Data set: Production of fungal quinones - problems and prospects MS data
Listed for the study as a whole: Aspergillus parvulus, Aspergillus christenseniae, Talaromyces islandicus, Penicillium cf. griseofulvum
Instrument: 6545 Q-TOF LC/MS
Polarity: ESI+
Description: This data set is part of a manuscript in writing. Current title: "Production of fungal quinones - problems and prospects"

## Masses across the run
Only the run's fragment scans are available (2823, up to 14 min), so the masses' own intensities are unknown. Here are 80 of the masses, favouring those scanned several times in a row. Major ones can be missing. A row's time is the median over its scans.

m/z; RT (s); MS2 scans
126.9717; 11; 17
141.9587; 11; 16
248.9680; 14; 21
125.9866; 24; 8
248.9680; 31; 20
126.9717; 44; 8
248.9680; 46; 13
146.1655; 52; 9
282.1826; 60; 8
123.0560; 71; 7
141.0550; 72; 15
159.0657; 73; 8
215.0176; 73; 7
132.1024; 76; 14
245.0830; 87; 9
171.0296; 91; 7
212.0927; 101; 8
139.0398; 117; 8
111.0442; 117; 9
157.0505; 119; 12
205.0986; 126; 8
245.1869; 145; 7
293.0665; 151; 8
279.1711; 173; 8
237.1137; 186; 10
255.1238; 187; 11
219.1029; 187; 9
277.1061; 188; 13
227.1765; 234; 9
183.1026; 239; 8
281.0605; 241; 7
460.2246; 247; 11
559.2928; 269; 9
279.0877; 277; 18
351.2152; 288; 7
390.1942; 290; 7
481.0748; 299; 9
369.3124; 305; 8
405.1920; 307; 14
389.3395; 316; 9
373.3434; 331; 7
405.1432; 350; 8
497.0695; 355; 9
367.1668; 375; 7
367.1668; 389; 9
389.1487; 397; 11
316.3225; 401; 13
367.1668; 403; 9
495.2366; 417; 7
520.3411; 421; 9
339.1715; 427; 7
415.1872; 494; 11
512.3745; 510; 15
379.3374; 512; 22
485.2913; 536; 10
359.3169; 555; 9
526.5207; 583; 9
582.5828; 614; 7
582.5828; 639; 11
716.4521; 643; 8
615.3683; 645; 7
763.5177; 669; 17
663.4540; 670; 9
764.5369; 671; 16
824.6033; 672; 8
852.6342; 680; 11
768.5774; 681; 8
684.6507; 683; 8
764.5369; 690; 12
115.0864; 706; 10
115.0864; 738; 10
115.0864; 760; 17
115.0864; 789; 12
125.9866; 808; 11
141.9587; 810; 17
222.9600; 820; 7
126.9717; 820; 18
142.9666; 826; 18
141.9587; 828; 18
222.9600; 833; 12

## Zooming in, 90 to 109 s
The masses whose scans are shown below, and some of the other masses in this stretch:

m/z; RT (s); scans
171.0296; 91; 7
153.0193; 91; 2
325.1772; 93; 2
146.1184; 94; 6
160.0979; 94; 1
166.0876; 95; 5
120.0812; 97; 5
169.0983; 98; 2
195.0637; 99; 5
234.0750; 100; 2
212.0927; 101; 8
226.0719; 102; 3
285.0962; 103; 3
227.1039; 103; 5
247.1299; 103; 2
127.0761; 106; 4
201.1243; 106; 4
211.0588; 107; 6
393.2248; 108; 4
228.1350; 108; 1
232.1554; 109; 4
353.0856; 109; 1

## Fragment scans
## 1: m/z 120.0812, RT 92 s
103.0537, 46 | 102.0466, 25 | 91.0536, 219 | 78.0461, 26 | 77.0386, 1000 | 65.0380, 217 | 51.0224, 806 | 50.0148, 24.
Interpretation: Composition C8H10N+; not identified further. Confidence 1.00.
Assigned peaks:
51.0224 = C4H3+ (C4H7N lost)
65.0380 = C5H5+ (C3H5N lost)
77.0386 = C6H5+ (C2H5N lost)
91.0536 = C7H7+ (CH3N lost)
103.0537 = C8H7+ (NH3 lost)

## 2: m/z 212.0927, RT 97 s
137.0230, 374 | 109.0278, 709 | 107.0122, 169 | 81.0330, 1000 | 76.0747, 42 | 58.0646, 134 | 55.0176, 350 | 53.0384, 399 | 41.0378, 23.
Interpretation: Likely formula C10H13NO4 ([M+H]+, ion C10H14NO4+). Confidence 1.00.
Assigned peaks:
53.0384 = C4H5+
55.0176 = C3H3O+
58.0646 = C3H8N+
76.0747 = C3H10NO+
81.0330 = C5H5O+
109.0278 = C6H5O2+
137.0230 = C7H5O3+ (C3H9NO lost)
Candidates for C10H13NO4 [M+H]+, with the chance of each:
2,3-dihydroxy-N-(3-hydroxypropyl)benzamide, O=C(NCCCO)c1cccc(O)c1O, p=0.32
2,5-dihydroxy-N-(2-hydroxypropyl)benzamide, CC(O)CNC(=O)c1cc(O)ccc1O, p=0.04
2,5-dihydroxy-N-(3-hydroxypropyl)benzamide, O=C(NCCCO)c1cc(O)ccc1O (in silico), p=0.04
not listed, p=0.60

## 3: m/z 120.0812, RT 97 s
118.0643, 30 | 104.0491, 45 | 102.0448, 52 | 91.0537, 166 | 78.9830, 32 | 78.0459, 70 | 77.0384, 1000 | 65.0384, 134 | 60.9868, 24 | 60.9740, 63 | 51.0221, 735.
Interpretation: Composition C8H10N+; not identified further. Confidence 1.00.
Assigned peaks:
51.0221 = C4H3+ (C4H7N lost)
65.0384 = C5H5+ (C3H5N lost)
77.0384 = C6H5+ (C2H5N lost)
91.0537 = C7H7+ (CH3N lost)
104.0491 = C7H6N+ (CH4 lost)

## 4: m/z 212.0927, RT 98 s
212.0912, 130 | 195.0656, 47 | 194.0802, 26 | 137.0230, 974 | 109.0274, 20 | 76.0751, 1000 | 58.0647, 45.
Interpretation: Likely formula C10H13NO4 ([M+H]+, ion C10H14NO4+). Confidence 0.99. Class: Benzene and substituted derivatives.
Assigned peaks:
58.0647 = C3H8N+
76.0751 = C3H10NO+
137.0230 = C7H5O3+ (C3H9NO lost)
195.0656 = C10H11O4+ (NH3 lost)
212.0912 = C10H14NO4+ (precursor)
Candidates for C10H13NO4 [M+H]+, with the chance of each:
2,3-dihydroxy-N-(3-hydroxypropyl)benzamide, O=C(NCCCO)c1cccc(O)c1O, p=0.25
2,5-dihydroxy-N-(3-hydroxypropyl)benzamide, O=C(NCCCO)c1cc(O)ccc1O (in silico), p=0.03
not listed, p=0.72

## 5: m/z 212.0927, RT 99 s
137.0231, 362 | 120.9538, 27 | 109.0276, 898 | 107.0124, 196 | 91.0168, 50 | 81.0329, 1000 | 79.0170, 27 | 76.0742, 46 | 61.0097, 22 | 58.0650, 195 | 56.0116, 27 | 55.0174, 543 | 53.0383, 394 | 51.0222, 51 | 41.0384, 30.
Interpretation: Likely formula C10H13NO4 ([M+H]+, ion C10H14NO4+). Confidence 1.00.
Assigned peaks:
51.0222 = C4H3+
53.0383 = C4H5+
55.0174 = C3H3O+
58.0650 = C3H8N+
76.0742 = C3H10NO+
81.0329 = C5H5O+
109.0276 = C6H5O2+
137.0231 = C7H5O3+ (C3H9NO lost)
Candidates for C10H13NO4 [M+H]+, with the chance of each:
2,3-dihydroxy-N-(3-hydroxypropyl)benzamide, O=C(NCCCO)c1cccc(O)c1O, p=0.32
2,5-dihydroxy-N-(2-hydroxypropyl)benzamide, CC(O)CNC(=O)c1cc(O)ccc1O, p=0.04
2,5-dihydroxy-N-(3-hydroxypropyl)benzamide, O=C(NCCCO)c1cc(O)ccc1O (in silico), p=0.04
not listed, p=0.60

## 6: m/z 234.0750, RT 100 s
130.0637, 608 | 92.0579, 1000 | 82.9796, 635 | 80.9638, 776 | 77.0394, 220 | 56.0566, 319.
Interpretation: Comes out with scan 2, and together they fit one molecule, C10H13NO4, as [M+H]+ there and [M+Na]+ here. That would make the ion C10H13NNaO4+.
Assigned peaks:
77.0394 = C6H5+

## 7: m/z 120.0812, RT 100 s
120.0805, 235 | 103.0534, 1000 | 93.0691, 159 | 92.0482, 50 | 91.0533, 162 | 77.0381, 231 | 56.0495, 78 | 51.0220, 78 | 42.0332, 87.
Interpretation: Composition C8H10N+; not identified further. Confidence 1.00.
Assigned peaks:
42.0332 = C2H4N+ (C6H6 lost)
51.0220 = C4H3+ (C4H7N lost)
56.0495 = C3H6N+ (C5H4 lost)
77.0381 = C6H5+ (C2H5N lost)
91.0533 = C7H7+ (CH3N lost)
92.0482 = C6H6N+ (C2H4 lost)
93.0691 = C7H9+ (HCN lost)
103.0534 = C8H7+ (NH3 lost)
120.0805 = C8H10N+ (precursor)

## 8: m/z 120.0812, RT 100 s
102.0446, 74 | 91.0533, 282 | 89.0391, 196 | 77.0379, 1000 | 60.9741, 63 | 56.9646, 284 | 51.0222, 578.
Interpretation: Composition C8H10N+; not identified further. Confidence 1.00. Class: Benzene and substituted derivatives.
Assigned peaks:
51.0222 = C4H3+ (C4H7N lost)
77.0379 = C6H5+ (C2H5N lost)
89.0391 = C7H5+ (CH5N lost)
91.0533 = C7H7+ (CH3N lost)

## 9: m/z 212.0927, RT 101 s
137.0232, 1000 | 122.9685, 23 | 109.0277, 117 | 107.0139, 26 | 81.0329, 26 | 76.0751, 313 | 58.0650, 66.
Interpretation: Likely formula C10H13NO4 ([M+H]+, ion C10H14NO4+). Confidence 0.99.
Assigned peaks:
58.0650 = C3H8N+
76.0751 = C3H10NO+
109.0277 = C6H5O2+
137.0232 = C7H5O3+ (C3H9NO lost)
Candidates for C10H13NO4 [M+H]+, with the chance of each:
2,3-dihydroxy-N-(3-hydroxypropyl)benzamide, O=C(NCCCO)c1cccc(O)c1O, p=0.25
2,5-dihydroxy-N-(3-hydroxypropyl)benzamide, O=C(NCCCO)c1cc(O)ccc1O (in silico), p=0.03
not listed, p=0.72

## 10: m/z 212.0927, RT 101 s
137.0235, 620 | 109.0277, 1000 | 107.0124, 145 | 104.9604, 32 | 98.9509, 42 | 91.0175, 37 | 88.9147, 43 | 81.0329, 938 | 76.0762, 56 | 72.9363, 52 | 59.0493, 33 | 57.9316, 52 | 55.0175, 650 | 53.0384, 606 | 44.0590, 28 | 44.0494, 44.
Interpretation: Composition C10H14NO4+; not identified further. Confidence 1.00.
Assigned peaks:
44.0494 = C2H6N+
53.0384 = C4H5+
55.0175 = C3H3O+
76.0762 = C3H10NO+
81.0329 = C5H5O+
109.0277 = C6H5O2+
137.0235 = C7H5O3+ (C3H9NO lost)

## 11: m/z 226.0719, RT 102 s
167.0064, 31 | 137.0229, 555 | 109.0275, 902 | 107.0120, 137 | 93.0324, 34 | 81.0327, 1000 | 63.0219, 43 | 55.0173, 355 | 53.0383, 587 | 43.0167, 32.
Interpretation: Composition C10H12NO5+; not identified further. Confidence 0.99.
Assigned peaks:
53.0383 = C4H5+
55.0173 = C3H3O+
63.0219 = C5H3+
81.0327 = C5H5O+
109.0275 = C6H5O2+
137.0229 = C7H5O3+ (C3H7NO2 lost)

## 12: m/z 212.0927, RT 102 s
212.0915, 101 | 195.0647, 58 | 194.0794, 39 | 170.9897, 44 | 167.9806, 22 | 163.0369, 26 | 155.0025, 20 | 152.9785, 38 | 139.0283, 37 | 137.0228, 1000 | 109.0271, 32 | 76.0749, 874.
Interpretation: Likely formula C10H13NO4 ([M+H]+, ion C10H14NO4+). Confidence 0.98.
Assigned peaks:
76.0749 = C3H10NO+
137.0228 = C7H5O3+ (C3H9NO lost)
195.0647 = C10H11O4+ (NH3 lost)
212.0915 = C10H14NO4+ (precursor)
Candidates for C10H13NO4 [M+H]+, with the chance of each:
2,3-dihydroxy-N-(3-hydroxypropyl)benzamide, O=C(NCCCO)c1cccc(O)c1O, p=0.25
2,5-dihydroxy-N-(3-hydroxypropyl)benzamide, O=C(NCCCO)c1cc(O)ccc1O (in silico), p=0.03
not listed, p=0.72

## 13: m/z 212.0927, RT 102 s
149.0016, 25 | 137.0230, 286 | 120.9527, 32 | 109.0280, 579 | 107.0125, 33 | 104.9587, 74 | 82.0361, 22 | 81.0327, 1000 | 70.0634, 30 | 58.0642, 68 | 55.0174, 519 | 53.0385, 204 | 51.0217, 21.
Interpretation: Composition C10H14NO4+; not identified further. Confidence 1.00.
Assigned peaks:
53.0385 = C4H5+
55.0174 = C3H3O+
58.0642 = C3H8N+
81.0327 = C5H5O+
109.0280 = C6H5O2+
137.0230 = C7H5O3+ (C3H9NO lost)

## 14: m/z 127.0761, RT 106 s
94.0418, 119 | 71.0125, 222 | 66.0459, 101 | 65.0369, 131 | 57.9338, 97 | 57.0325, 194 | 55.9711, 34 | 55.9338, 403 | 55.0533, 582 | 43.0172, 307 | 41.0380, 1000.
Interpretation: Composition C7H11O2+; not identified further. Confidence 0.99.
Assigned peaks:
41.0380 = C3H5+ (C4H6O2 lost)
43.0172 = C2H3O+ (C5H8O lost)
55.0533 = C4H7+ (C3H4O2 lost)
57.0325 = C3H5O+ (C4H6O lost)
65.0369 = C5H5+ (C2H6O2 lost)
71.0125 = C3H3O2+ (C4H8 lost)
Candidates for C7H10O2 [M+H]+, with the chance of each:
2,2-dimethyl-3H-pyran-4-one, CC1(C)CC(=O)C=CO1, p=0.26
2,3-dimethyl-2,3-dihydropyran-4-one, CC1OC=CC(=O)C1C, p=0.08
3-hydroxy-4,4-dimethylcyclopent-2-en-1-one, CC1(C)CC(=O)C=C1O, p=0.07
2-ethyl-2-methylfuran-3-one, CCC1(C)OC=CC1=O, p=0.06
3-hydroxy-5-methylcyclohex-2-en-1-one, CC1CC(=O)C=C(O)C1, p=0.04
not listed, p=0.49

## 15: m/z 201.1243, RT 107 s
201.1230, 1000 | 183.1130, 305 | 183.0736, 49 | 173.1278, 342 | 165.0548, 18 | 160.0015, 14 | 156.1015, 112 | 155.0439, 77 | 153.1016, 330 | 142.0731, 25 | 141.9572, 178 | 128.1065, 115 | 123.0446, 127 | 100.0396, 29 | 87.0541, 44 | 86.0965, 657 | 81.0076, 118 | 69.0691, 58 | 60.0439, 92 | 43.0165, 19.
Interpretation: Composition C9H17N2O3+; not identified further. May be an in-source fragment. Confidence 1.00.
Assigned peaks:
60.0439 = C2H6NO+
69.0691 = C5H9+
81.0076 = C3HN2O+
86.0965 = C5H12N+
87.0541 = C3H7N2O+
100.0396 = C4H6NO2+
123.0446 = C7H7O2+
128.1065 = C7H14NO+ (C2H3NO2 lost)
153.1016 = C8H13N2O+ (CH4O2 lost)
156.1015 = C8H14NO2+ (CH3NO lost)
173.1278 = C8H17N2O2+ (CO lost)
183.1130 = C9H15N2O2+ (H2O lost)
201.1230 = C9H17N2O3+ (precursor)

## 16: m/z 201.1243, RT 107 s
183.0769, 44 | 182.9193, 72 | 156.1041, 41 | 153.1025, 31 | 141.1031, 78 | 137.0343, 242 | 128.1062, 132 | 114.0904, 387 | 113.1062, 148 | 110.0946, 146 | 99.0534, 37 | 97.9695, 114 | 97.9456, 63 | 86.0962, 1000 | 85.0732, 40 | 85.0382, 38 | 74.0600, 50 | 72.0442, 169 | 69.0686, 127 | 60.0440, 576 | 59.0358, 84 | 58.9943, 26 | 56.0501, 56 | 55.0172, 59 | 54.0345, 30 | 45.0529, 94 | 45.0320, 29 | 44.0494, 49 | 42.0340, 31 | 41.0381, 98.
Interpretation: Composition C9H17N2O3+; not identified further. May be an in-source fragment. Confidence 0.97.
Assigned peaks:
41.0381 = C3H5+
44.0494 = C2H6N+
55.0172 = C3H3O+
56.0501 = C3H6N+
60.0440 = C2H6NO+
69.0686 = C5H9+
72.0442 = C3H6NO+
74.0600 = C3H8NO+
86.0962 = C5H12N+
110.0946 = C7H12N+ (C2H5NO3 lost)
113.1062 = C6H13N2+ (C3H4O3 lost)
114.0904 = C6H12NO+ (C3H5NO2 lost)
128.1062 = C7H14NO+ (C2H3NO2 lost)
141.1031 = C7H13N2O+ (C2H4O2 lost)

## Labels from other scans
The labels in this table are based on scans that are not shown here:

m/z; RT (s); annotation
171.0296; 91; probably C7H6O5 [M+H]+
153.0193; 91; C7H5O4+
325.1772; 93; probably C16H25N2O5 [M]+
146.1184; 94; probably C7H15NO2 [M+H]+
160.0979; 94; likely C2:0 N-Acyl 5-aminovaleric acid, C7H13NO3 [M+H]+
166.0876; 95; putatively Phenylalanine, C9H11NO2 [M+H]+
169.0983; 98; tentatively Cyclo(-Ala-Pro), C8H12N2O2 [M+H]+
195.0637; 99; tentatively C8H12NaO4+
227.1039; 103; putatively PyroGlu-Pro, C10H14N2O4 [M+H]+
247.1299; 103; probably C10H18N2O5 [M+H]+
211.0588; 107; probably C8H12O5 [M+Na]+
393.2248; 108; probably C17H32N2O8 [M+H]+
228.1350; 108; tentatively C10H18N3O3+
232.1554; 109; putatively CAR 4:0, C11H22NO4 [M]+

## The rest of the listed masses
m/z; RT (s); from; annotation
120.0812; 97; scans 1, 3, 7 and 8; C8H10N+
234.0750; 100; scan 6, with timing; probably [M+Na]+ of the molecule that gives 212.0927 (C10H13NO4)
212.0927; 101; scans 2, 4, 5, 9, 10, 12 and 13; probably C10H13NO4 [M+H]+
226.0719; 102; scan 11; C10H12NO5+
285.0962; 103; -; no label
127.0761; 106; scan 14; C7H11O2+
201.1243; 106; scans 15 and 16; C9H17N2O3+
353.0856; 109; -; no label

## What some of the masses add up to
- At 101 s, 2 masses probably come from one molecule, C10H13NO4: 212.0927 [M+H]+ and 234.0750 [M+Na]+.